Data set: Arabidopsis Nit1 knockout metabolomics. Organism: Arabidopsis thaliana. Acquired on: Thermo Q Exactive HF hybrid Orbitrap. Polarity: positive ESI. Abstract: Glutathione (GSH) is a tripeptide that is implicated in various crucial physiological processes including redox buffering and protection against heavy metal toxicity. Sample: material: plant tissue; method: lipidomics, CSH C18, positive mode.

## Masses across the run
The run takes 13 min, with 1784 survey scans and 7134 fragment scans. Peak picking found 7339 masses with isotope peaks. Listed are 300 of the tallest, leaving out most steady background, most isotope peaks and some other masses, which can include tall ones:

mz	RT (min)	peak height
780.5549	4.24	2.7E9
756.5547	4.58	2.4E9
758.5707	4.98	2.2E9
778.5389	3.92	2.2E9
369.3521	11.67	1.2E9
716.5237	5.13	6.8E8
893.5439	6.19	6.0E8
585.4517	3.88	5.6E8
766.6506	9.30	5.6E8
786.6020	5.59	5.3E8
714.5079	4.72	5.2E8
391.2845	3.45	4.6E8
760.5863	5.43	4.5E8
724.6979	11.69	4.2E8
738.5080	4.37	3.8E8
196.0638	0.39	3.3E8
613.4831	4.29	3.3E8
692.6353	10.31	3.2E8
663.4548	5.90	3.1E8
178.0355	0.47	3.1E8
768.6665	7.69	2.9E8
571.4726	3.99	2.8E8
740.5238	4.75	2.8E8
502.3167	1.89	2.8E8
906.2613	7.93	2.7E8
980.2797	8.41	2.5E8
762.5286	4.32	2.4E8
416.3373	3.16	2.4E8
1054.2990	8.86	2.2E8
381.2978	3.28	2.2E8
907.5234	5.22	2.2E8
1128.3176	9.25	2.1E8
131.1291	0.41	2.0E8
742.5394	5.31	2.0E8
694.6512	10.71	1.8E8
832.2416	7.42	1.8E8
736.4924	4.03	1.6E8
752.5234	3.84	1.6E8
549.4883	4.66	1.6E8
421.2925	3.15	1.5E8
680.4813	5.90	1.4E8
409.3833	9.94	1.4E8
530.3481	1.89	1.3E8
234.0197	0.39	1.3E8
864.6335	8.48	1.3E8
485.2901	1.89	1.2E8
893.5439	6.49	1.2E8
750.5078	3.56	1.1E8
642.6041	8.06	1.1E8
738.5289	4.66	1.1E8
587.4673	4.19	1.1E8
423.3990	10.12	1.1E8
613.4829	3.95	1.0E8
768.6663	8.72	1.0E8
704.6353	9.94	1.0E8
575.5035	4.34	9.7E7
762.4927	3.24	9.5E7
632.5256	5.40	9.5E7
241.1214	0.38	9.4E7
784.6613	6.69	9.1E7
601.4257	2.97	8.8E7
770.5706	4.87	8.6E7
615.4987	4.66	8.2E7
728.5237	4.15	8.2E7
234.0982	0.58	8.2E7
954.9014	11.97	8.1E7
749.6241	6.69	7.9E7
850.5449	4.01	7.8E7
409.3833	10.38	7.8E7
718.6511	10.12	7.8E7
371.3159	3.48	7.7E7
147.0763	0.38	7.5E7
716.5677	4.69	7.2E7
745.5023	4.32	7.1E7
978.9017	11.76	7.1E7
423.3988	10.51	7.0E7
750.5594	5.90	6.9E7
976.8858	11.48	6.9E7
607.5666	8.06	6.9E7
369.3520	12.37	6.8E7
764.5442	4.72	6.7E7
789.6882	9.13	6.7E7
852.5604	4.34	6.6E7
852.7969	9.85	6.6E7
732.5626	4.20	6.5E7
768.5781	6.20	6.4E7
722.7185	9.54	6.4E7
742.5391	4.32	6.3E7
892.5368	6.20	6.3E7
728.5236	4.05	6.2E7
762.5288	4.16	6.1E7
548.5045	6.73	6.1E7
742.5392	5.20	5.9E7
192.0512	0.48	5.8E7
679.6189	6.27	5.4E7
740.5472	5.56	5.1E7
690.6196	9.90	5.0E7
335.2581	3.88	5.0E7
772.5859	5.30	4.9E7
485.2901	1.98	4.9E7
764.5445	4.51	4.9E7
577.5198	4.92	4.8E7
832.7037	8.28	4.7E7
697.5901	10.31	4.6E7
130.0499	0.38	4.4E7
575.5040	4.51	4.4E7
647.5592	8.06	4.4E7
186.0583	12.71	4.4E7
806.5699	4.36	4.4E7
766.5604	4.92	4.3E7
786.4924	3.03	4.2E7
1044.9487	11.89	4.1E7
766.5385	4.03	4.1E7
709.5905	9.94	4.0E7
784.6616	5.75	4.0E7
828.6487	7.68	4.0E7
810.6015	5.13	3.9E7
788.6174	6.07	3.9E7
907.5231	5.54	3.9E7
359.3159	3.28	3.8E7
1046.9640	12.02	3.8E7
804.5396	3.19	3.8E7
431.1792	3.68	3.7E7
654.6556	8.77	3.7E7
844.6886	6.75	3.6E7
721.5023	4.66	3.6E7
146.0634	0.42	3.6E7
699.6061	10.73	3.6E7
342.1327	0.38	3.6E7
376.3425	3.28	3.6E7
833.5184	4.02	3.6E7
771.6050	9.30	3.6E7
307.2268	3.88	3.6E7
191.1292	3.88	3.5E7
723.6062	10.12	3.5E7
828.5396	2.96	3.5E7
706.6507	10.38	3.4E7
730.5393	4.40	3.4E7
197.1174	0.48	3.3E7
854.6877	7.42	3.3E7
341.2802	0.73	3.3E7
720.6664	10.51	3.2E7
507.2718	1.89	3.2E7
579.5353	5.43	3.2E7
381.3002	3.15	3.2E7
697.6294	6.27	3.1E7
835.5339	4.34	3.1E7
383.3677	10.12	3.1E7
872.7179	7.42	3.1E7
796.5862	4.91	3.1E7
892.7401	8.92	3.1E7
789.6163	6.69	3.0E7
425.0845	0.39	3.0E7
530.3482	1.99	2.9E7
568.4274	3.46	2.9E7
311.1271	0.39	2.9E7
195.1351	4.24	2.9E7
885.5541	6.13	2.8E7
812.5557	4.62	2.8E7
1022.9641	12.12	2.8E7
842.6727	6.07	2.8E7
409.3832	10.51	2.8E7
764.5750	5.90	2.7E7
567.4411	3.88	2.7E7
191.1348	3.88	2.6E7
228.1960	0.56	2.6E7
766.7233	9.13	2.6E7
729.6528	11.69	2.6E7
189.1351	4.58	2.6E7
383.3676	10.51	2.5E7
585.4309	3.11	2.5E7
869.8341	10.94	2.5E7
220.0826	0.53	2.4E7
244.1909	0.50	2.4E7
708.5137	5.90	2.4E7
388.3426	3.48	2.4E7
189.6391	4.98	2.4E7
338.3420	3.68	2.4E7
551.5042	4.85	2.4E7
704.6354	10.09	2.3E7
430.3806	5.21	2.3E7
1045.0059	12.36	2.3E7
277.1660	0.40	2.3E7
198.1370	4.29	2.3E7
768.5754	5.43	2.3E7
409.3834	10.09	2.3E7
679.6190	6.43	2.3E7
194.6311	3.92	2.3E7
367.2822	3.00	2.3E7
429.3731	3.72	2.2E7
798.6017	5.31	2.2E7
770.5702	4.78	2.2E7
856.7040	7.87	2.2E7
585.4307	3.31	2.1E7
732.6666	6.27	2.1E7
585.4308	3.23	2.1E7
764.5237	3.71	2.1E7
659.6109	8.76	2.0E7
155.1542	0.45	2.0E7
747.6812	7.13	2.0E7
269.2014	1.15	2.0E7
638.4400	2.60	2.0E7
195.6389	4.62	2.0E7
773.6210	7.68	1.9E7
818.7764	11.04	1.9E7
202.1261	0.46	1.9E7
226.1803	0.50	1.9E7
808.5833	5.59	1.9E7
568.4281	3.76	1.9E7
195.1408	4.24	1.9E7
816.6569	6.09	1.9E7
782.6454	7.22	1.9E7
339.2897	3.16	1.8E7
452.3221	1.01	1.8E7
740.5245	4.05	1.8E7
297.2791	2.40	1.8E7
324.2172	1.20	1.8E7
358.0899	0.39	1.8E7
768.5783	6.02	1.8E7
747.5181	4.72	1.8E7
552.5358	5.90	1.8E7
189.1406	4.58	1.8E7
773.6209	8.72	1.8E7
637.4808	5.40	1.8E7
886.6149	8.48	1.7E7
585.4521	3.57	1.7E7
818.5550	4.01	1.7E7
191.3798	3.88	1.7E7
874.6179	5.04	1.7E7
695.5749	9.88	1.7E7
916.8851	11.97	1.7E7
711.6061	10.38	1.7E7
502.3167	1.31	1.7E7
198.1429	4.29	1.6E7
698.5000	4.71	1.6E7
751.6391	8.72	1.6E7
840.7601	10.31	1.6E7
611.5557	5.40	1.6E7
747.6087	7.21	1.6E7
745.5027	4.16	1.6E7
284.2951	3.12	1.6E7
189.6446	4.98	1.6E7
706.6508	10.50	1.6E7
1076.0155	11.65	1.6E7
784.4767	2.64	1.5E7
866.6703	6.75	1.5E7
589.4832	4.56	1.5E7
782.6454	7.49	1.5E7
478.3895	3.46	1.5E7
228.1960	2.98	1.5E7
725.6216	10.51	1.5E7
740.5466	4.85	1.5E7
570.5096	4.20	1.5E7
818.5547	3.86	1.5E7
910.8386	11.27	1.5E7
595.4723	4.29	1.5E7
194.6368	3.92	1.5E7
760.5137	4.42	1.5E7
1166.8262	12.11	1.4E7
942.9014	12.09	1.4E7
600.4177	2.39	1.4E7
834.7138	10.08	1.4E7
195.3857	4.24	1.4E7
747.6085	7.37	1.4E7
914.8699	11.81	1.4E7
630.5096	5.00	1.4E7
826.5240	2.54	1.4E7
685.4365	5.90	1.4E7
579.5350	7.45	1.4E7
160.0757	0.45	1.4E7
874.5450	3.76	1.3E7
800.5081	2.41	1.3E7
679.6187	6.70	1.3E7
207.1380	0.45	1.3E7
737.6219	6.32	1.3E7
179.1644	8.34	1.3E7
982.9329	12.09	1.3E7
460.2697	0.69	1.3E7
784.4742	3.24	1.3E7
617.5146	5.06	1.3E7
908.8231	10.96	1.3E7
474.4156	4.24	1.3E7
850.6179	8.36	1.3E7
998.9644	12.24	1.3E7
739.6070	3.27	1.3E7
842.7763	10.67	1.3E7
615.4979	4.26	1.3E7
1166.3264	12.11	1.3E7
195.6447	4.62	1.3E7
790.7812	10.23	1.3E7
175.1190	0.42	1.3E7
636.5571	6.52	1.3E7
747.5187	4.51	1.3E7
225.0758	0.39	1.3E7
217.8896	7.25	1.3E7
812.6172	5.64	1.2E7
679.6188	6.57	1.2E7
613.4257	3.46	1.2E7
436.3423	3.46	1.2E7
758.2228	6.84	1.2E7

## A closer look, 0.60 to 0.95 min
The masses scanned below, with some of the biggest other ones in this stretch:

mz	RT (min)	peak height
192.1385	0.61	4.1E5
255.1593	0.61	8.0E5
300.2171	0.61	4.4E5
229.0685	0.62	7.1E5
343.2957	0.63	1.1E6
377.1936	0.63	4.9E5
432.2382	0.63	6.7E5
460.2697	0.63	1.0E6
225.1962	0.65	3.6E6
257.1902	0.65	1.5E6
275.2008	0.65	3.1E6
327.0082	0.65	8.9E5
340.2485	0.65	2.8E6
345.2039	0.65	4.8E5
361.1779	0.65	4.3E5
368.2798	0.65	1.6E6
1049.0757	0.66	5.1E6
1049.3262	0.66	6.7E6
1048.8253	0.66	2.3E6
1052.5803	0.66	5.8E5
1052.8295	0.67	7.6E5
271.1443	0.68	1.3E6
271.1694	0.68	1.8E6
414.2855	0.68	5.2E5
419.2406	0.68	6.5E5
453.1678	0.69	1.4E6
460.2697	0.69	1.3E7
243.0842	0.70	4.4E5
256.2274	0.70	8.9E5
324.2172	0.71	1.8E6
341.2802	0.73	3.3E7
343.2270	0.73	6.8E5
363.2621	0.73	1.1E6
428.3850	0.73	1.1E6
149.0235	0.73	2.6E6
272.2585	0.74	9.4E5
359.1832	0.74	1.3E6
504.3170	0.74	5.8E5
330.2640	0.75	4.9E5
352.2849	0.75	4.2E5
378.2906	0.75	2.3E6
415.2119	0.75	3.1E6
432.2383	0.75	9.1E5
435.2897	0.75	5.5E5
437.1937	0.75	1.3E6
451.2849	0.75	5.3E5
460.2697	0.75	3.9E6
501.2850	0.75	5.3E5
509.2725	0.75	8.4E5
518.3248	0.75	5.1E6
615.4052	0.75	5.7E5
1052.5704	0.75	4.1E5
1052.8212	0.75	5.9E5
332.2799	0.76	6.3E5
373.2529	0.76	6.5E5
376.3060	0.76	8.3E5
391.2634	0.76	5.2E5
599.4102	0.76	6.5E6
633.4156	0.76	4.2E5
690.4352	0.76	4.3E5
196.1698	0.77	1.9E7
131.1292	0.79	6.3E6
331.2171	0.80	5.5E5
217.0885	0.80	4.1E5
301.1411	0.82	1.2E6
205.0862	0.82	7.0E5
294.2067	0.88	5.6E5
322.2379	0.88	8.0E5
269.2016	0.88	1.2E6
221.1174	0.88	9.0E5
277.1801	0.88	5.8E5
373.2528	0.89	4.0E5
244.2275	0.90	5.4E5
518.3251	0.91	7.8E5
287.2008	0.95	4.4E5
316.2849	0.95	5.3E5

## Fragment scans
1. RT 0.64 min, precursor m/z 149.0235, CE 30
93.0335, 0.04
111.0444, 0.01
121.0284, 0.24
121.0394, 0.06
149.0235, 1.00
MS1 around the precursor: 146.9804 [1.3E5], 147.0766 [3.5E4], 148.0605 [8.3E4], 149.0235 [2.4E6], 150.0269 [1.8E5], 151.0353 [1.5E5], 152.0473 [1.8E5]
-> Ion formula C8H5O3+; adduct and structure open. Estimated probability 1.00.

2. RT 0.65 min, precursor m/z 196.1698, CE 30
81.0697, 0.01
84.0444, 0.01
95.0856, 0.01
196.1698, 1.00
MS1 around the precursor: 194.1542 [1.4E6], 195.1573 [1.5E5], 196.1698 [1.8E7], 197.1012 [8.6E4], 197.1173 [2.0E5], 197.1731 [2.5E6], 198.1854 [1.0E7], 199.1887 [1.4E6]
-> Ion formula C12H22NO+; adduct and structure open. Estimated probability 1.00.

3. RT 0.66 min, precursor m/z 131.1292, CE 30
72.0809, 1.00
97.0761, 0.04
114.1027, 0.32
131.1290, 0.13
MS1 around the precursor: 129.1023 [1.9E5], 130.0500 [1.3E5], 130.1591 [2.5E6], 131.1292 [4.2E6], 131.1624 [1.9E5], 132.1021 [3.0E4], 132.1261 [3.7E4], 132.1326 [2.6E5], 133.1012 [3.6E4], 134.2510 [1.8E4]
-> C5H15N4+; most likely C5H14N4 as [M+H]+. No structure assigned. Estimated probability 0.99. Likely class: Organonitrogen compounds.
Chance of each structure for C5H14N4 [M+H]+: Agmatine, N=C(N)NCCCCN: 36%; something else: 64%

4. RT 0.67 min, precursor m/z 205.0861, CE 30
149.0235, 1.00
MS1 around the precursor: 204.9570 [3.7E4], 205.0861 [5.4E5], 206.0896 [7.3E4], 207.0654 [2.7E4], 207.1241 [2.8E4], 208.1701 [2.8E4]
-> Ion formula C12H13O3+; adduct and structure open. Estimated probability 0.96.

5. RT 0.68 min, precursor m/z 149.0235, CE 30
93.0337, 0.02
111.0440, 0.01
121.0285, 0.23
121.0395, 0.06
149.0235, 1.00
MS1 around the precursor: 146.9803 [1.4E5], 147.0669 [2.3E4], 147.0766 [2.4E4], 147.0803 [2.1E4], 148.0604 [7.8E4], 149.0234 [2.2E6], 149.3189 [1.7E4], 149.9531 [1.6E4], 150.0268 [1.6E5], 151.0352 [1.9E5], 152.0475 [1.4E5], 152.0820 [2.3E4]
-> Assigned ions: 121.0285 C7H5O2+, 93.0337 C6H5O+. Ion formula C8H5O3+; adduct and structure open. Estimated probability 1.00.

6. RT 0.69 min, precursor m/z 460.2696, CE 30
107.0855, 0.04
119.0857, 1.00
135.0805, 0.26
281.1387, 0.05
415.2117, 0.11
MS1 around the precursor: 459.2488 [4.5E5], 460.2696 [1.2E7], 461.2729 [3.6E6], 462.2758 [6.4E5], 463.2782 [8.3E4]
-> Precursor loses C2H7N to 415.2117. Best ion formula, uncertain: C26H38NO6+. A better scan would help confirm this. Estimated probability 0.80.

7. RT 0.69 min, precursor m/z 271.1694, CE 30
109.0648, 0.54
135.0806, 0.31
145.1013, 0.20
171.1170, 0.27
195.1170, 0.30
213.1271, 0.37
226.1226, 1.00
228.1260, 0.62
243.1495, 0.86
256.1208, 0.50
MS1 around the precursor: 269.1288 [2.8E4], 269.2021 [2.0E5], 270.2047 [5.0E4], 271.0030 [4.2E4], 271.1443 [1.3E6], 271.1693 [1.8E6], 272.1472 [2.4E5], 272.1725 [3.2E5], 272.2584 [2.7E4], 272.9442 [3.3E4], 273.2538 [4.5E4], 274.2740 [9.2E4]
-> Best ion formula, uncertain: C18H23O2+.

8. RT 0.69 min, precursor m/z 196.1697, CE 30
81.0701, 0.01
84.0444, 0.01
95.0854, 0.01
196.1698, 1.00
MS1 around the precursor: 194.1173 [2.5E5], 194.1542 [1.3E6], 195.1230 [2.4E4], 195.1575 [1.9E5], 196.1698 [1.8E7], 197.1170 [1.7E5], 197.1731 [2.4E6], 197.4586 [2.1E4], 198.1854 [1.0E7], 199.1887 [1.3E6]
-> Ion formula C12H22NO+; adduct and structure open. Estimated probability 1.00.

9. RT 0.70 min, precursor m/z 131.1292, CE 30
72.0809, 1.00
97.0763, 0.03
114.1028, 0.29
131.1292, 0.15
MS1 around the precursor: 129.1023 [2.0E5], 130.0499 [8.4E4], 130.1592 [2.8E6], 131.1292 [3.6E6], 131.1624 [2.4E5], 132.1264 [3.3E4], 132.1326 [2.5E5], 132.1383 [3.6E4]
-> Assigned ions: 114.1028 C5H12N3+, 72.0809 C4H10N+. [M+H]+ of C5H14N4: Agmatine, N=C(N)NCCCCN. Estimated probability 0.93.
Chance of each structure for C5H14N4 [M+H]+: Agmatine, N=C(N)NCCCCN: 93%; something else: 7%

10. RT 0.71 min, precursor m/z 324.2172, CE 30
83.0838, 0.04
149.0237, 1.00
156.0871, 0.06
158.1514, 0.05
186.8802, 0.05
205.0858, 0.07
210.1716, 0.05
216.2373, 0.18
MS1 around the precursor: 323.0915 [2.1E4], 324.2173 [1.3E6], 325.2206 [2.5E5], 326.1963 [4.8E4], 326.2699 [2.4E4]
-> Ion formula C18H30NO4+; adduct and structure open. Estimated probability 0.95. Likely class: Benzene and substituted derivatives.

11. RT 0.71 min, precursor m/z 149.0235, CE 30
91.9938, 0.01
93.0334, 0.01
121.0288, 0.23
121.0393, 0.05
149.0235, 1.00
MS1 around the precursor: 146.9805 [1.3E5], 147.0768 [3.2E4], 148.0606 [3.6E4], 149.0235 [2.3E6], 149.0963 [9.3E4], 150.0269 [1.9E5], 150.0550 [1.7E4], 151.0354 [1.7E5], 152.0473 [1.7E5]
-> Assigned product ions: 121.0288 C7H5O2+, 93.0334 C6H5O+. Ion formula C8H5O3+; adduct and structure open. Estimated probability 1.00.

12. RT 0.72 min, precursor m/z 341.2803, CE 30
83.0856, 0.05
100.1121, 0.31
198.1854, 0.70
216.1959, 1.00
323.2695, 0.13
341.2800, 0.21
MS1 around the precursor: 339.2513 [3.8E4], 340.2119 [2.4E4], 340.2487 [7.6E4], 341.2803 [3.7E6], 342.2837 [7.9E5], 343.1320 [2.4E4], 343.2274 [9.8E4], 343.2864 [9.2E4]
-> Assigned ions: 323.2695 C19H35N2O2+, 216.1959 C12H26NO2+, 198.1854 C12H24NO+, 100.1121 C6H14N+. [M+H]+ of CUDA (internal standard) (C19H36N2O3); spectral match. O=C(O)CCCCCCCCCCCN=C(O)NC1CCCCC1 Chain, branch and double-bond positions are not determined. Compound class: Lipids and lipid-like molecules / Fatty Acyls.

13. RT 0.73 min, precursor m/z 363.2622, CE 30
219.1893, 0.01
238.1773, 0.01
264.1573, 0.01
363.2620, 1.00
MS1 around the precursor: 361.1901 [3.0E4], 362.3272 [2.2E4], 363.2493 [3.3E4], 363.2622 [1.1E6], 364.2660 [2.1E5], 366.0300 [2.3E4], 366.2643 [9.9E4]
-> Elutes with scan 12, and the two masses fit one molecule, C19H36N2O3, as [M+H]+ there and [M+Na]+ here. Tentatively CUDA (internal standard), O=C(O)CCCCCCCCCCCNC(=O)NC1CCCCC1 or a related isomer (C19H36N2O3, [M+Na]+). A better scan would help confirm this. Estimated probability 0.68.
Chance of each structure for C19H36N2O3 [M+Na]+: CUDA (internal standard), O=C(O)CCCCCCCCCCCNC(=O)NC1CCCCC1: 14%; methyl 11-(cyclohexylcarbamoylamino)undecanoate, COC(=O)CCCCCCCCCCNC(=O)NC1CCCCC1: 4%; something else: 82%

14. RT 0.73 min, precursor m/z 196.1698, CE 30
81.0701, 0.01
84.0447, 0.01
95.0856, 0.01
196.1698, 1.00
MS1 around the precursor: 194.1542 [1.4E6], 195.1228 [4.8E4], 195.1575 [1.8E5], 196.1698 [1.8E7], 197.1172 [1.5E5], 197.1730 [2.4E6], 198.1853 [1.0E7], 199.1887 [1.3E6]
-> Ion formula C12H22NO+; adduct and structure open. Estimated probability 1.00.

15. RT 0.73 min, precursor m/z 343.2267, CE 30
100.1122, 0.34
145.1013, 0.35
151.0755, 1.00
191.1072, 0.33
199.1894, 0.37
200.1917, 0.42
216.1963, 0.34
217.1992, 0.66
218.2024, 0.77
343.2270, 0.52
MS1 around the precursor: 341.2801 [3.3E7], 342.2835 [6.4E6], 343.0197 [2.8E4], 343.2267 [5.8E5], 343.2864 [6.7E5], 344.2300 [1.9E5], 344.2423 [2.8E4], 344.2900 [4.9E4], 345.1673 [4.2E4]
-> Best ion formula, uncertain: C22H31O3+. Estimated probability 0.53. The spectrum may be mixed.

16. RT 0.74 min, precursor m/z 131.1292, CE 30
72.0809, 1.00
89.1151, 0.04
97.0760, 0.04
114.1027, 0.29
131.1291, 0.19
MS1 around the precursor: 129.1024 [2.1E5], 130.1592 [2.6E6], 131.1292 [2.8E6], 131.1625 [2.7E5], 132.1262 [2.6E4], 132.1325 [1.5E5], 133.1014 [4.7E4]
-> [M+H]+ of C5H14N4: Agmatine, N=C(N)NCCCCN. Estimated probability 0.92. Likely class: Organonitrogen compounds.
Chance of each structure for C5H14N4 [M+H]+: Agmatine, N=C(N)NCCCCN: 92%; something else: 8%

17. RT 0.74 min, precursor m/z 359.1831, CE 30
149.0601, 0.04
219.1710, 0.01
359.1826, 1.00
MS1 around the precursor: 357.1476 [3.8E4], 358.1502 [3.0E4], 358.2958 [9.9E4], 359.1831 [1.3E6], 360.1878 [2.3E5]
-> Ion formula C19H28NaO5+; adduct and structure open. Another ion of the same compound would help confirm this. Estimated probability 0.91.

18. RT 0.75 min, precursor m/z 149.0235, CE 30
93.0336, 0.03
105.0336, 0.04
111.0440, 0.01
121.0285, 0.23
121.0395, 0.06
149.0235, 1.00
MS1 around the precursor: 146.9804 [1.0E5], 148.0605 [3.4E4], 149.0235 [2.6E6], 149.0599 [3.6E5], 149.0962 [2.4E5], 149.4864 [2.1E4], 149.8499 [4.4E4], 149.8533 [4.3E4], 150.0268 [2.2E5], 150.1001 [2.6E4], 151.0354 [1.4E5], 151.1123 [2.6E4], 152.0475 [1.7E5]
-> Assigned product ions: 121.0285 C7H5O2+, 105.0336 C7H5O+. Ion formula C8H5O3+; adduct and structure open. Estimated probability 1.00.

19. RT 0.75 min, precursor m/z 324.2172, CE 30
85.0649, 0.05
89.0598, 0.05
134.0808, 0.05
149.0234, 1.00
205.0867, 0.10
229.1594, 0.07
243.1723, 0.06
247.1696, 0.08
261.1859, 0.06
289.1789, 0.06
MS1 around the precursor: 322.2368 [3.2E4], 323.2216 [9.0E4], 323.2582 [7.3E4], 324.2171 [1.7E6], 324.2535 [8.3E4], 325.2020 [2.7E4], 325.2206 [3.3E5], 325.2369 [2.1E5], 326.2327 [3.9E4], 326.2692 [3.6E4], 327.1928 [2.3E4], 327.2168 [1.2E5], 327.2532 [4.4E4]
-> Peaks explained: 247.1696 C16H23O2+, 229.1594 C16H21O+, 149.0234 C8H5O3+. Ion formula C18H30NO4+; adduct and structure open. Estimated probability 0.99. Likely class: Benzene and substituted derivatives.

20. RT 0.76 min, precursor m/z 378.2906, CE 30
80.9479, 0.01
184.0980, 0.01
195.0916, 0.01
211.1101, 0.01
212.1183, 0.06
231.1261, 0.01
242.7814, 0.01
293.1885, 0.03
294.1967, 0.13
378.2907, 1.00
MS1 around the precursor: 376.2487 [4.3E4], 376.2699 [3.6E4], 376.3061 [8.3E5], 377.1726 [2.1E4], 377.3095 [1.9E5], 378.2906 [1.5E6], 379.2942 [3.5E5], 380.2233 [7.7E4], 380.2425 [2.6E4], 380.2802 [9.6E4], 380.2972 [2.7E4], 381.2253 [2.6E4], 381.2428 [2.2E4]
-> Formula only (level 4): ion C25H36N3+; adduct uncertain.

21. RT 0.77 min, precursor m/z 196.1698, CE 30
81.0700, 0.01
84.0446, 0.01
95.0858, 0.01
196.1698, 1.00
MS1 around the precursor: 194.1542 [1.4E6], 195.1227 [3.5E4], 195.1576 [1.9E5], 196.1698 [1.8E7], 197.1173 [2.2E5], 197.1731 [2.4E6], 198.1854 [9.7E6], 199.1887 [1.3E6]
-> Peaks explained: 95.0858 C7H11+, 84.0446 C4H6NO+, 81.0700 C6H9+. Ion formula C12H22NO+; adduct and structure open. Estimated probability 1.00.

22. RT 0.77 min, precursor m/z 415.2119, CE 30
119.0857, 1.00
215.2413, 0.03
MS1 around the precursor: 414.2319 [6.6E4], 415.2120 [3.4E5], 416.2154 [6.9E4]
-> Ion formula C24H31O6+; adduct and structure open. Estimated probability 0.92.
Chance of each structure for C24H32O7 [M+H-H2O]+: Schizandrin, COc1cc2c(c(OC)c1OC)-c1c(cc(OC)c(OC)c1OC)CC(C)(O)C(C)C2: 27%; something else: 73%

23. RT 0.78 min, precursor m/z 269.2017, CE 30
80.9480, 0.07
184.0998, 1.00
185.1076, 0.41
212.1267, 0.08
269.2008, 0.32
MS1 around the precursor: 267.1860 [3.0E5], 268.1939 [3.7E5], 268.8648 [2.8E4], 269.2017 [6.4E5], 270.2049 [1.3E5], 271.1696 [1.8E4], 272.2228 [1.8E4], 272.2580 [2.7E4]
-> [M+H]+ of C18H24N2: 6PPD, CC(C)CC(C)Nc1ccc(Nc2ccccc2)cc1. Estimated probability 0.96. Likely class: Organonitrogen compounds.
Chance of each structure for C18H24N2 [M+H]+: 6PPD, CC(C)CC(C)Nc1ccc(Nc2ccccc2)cc1: 96%; something else: 4%

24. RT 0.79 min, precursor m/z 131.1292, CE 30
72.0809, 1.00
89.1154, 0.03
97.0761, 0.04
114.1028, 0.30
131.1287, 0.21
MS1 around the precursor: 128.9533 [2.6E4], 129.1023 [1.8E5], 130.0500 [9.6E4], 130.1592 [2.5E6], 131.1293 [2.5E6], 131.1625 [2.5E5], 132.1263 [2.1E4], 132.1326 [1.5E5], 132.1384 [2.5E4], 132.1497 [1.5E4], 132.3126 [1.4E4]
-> C5H15N4+; most likely C5H14N4 as [M+H]+. No structure assigned. Estimated probability 0.99.
Chance of each structure for C5H14N4 [M+H]+: Agmatine, N=C(N)NCCCCN: 36%; something else: 64%

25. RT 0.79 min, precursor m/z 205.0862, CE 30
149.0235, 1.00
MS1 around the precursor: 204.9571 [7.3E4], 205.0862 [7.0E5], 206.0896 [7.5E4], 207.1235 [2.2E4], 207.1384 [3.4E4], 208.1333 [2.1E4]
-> Ion formula C12H13O3+; adduct and structure open. May be an in-source fragment. Estimated probability 1.00.

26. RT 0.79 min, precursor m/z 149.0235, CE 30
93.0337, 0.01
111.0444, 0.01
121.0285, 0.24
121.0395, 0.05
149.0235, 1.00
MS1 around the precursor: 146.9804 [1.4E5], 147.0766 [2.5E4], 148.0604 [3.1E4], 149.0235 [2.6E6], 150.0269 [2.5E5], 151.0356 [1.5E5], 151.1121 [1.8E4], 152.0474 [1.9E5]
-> Ion formula C8H5O3+; adduct and structure open. Estimated probability 1.00.

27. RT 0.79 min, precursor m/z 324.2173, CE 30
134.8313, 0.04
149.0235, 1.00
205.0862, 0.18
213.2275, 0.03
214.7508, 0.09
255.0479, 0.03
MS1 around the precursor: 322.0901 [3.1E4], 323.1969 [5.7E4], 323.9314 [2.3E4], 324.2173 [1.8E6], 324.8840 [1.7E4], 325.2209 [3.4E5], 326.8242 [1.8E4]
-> Ion formula C18H30NO4+; adduct and structure open. Estimated probability 0.96. Likely class: Benzene and substituted derivatives.

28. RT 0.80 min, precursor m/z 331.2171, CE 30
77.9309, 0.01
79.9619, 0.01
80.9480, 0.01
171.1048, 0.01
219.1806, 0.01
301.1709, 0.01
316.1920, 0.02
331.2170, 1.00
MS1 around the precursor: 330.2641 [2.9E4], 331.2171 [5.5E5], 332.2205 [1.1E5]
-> Best ion formula, uncertain: C23H27N2+.

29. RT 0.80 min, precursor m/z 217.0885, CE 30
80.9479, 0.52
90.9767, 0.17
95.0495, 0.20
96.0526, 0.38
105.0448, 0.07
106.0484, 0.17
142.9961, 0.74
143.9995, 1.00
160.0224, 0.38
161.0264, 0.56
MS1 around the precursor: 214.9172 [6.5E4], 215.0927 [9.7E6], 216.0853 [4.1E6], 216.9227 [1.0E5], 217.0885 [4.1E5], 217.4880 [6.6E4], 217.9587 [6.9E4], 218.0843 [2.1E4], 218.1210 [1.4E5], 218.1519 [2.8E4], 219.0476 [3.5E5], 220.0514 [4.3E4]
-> Precursor loses C4H8 to 161.0264. Small ions: 95.0495 C6H7O+. No formula scored well. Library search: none.

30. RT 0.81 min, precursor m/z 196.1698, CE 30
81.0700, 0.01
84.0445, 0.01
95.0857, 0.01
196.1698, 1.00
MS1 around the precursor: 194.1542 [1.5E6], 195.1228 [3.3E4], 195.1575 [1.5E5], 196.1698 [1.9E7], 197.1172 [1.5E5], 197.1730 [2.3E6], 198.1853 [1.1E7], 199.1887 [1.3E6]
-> Peaks explained: 95.0857 C7H11+, 81.0700 C6H9+. Ion formula C12H22NO+; adduct and structure open. Estimated probability 1.00.

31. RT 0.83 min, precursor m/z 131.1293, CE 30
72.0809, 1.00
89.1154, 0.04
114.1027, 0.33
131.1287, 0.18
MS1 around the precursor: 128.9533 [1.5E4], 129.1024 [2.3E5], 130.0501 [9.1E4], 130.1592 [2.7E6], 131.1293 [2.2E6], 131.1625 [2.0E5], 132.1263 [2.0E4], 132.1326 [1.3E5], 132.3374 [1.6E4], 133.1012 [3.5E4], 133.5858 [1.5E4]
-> [M+H]+ of C5H14N4: Agmatine, N=C(N)NCCCCN. Estimated probability 0.92. Likely class: Organonitrogen compounds.
Chance of each structure for C5H14N4 [M+H]+: Agmatine, N=C(N)NCCCCN: 92%; something else: 8%

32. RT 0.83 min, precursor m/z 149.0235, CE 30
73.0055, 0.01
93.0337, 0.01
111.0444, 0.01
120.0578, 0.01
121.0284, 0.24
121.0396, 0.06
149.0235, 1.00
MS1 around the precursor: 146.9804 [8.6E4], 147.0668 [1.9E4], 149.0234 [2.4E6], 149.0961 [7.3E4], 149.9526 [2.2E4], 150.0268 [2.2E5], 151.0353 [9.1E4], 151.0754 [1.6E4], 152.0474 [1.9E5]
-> Fragments: 121.0284 C7H5O2+, 93.0337 C6H5O+. Ion formula C8H5O3+; adduct and structure open. Estimated probability 1.00.

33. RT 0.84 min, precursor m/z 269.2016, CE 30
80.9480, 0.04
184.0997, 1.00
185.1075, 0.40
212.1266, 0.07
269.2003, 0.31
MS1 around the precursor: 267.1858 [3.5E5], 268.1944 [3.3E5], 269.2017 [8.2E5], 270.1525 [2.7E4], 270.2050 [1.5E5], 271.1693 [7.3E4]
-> [M+H]+ of C18H24N2: 6PPD, CC(C)CC(C)Nc1ccc(Nc2ccccc2)cc1. Estimated probability 0.96. Likely class: Organonitrogen compounds.
Chance of each structure for C18H24N2 [M+H]+: 6PPD, CC(C)CC(C)Nc1ccc(Nc2ccccc2)cc1: 96%; something else: 4%

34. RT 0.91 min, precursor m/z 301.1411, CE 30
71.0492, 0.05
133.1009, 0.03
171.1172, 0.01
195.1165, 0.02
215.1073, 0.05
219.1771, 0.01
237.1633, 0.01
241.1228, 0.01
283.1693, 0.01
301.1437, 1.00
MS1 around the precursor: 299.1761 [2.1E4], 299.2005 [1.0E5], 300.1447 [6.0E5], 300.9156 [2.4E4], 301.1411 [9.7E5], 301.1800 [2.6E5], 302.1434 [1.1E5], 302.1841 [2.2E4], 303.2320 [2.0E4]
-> Small ions: 171.1172 C13H15+, 133.1009 C10H13+, 71.0492 C4H7O+. Formula candidates: C16H22NaO4+ 0.24. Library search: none.

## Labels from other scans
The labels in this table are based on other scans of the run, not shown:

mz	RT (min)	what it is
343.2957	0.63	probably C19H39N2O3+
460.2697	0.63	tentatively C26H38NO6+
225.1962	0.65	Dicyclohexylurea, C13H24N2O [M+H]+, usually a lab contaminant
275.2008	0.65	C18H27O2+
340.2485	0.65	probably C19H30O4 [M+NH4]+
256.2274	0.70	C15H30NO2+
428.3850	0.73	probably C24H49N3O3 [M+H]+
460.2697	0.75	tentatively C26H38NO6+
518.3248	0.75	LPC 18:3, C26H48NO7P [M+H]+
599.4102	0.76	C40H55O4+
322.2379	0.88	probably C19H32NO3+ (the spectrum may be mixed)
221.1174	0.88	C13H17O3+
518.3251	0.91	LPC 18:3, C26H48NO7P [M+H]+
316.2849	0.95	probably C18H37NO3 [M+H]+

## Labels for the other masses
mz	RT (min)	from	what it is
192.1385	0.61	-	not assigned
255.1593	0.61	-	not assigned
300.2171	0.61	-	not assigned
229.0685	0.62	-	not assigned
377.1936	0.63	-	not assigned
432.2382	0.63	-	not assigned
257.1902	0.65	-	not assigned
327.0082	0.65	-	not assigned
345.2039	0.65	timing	probably [M+Na]+ of the molecule that gives 340.2485 (C19H30O4)
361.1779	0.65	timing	probably [M+K]+ of the molecule that gives 340.2485 (C19H30O4)
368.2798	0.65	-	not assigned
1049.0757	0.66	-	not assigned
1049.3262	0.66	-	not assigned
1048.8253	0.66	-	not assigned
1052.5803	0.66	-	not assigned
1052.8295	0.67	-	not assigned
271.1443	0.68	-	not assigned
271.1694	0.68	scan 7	tentatively C18H23O2+
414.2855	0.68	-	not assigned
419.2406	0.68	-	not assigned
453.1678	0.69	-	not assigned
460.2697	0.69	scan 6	tentatively C26H38NO6+
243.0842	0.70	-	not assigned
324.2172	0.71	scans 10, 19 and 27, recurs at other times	C18H30NO4+ (perhaps background, or a peak's tail)
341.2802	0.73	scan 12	putatively CUDA (internal standard) or an isomer, C19H36N2O3 [M+H]+, often an added standard
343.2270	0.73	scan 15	tentatively C22H31O3+ (the spectrum may be mixed)
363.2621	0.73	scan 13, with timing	probably [M+Na]+ of the molecule that gives 341.2802 (putatively CUDA (internal standard) or an isomer), often an added standard
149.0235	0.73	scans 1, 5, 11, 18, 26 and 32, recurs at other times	C8H5O3+ (perhaps background, or a peak's tail)
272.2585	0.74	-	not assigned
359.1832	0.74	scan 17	probably C19H28NaO5+
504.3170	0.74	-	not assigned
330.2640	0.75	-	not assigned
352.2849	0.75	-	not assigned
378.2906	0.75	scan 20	C25H36N3+
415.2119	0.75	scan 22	C24H31O6+, which with 437.1937 and 432.2383 fits [M+H]+ of C24H30O6
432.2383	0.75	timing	probably [M+NH4]+ of the molecule that gives 415.2119 (C24H30O6)
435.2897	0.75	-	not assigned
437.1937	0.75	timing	probably [M+Na]+ of the molecule that gives 415.2119 (C24H30O6)
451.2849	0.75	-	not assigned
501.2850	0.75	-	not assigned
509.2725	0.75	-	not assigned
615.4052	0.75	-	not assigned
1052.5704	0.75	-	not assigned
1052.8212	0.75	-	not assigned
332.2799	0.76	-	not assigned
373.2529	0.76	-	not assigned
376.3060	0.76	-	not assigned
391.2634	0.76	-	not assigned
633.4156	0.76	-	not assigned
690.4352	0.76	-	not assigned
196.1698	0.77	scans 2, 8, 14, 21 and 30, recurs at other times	C12H22NO+ (perhaps background, or a peak's tail)
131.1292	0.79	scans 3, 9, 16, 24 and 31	Agmatine, C5H14N4 [M+H]+
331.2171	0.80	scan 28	tentatively C23H27N2+
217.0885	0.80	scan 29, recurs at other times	not assigned (perhaps background, or a peak's tail)
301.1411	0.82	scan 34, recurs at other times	not assigned (perhaps background, or a peak's tail)
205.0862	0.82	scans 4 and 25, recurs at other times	C12H13O3+ (perhaps background, or a peak's tail)
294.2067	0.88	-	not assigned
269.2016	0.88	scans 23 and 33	6PPD, C18H24N2 [M+H]+, usually a lab contaminant
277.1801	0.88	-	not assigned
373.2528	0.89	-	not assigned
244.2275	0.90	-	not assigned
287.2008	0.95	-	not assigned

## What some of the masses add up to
- At 0.65 min, 3 masses probably come from one molecule, C19H30O4: 340.2485 [M+NH4]+, 345.2039 [M+Na]+ and 361.1779 [M+K]+.
- At 0.73 min, 2 masses probably come from one molecule, putatively CUDA (internal standard) or an isomer (C19H36N2O3), often an added standard: 341.2802 [M+H]+ and 363.2621 [M+Na]+.
- At 0.75 min, 3 masses probably come from one molecule, C24H30O6: 415.2119 [M+H]+, 437.1937 [M+Na]+ and 432.2383 [M+NH4]+.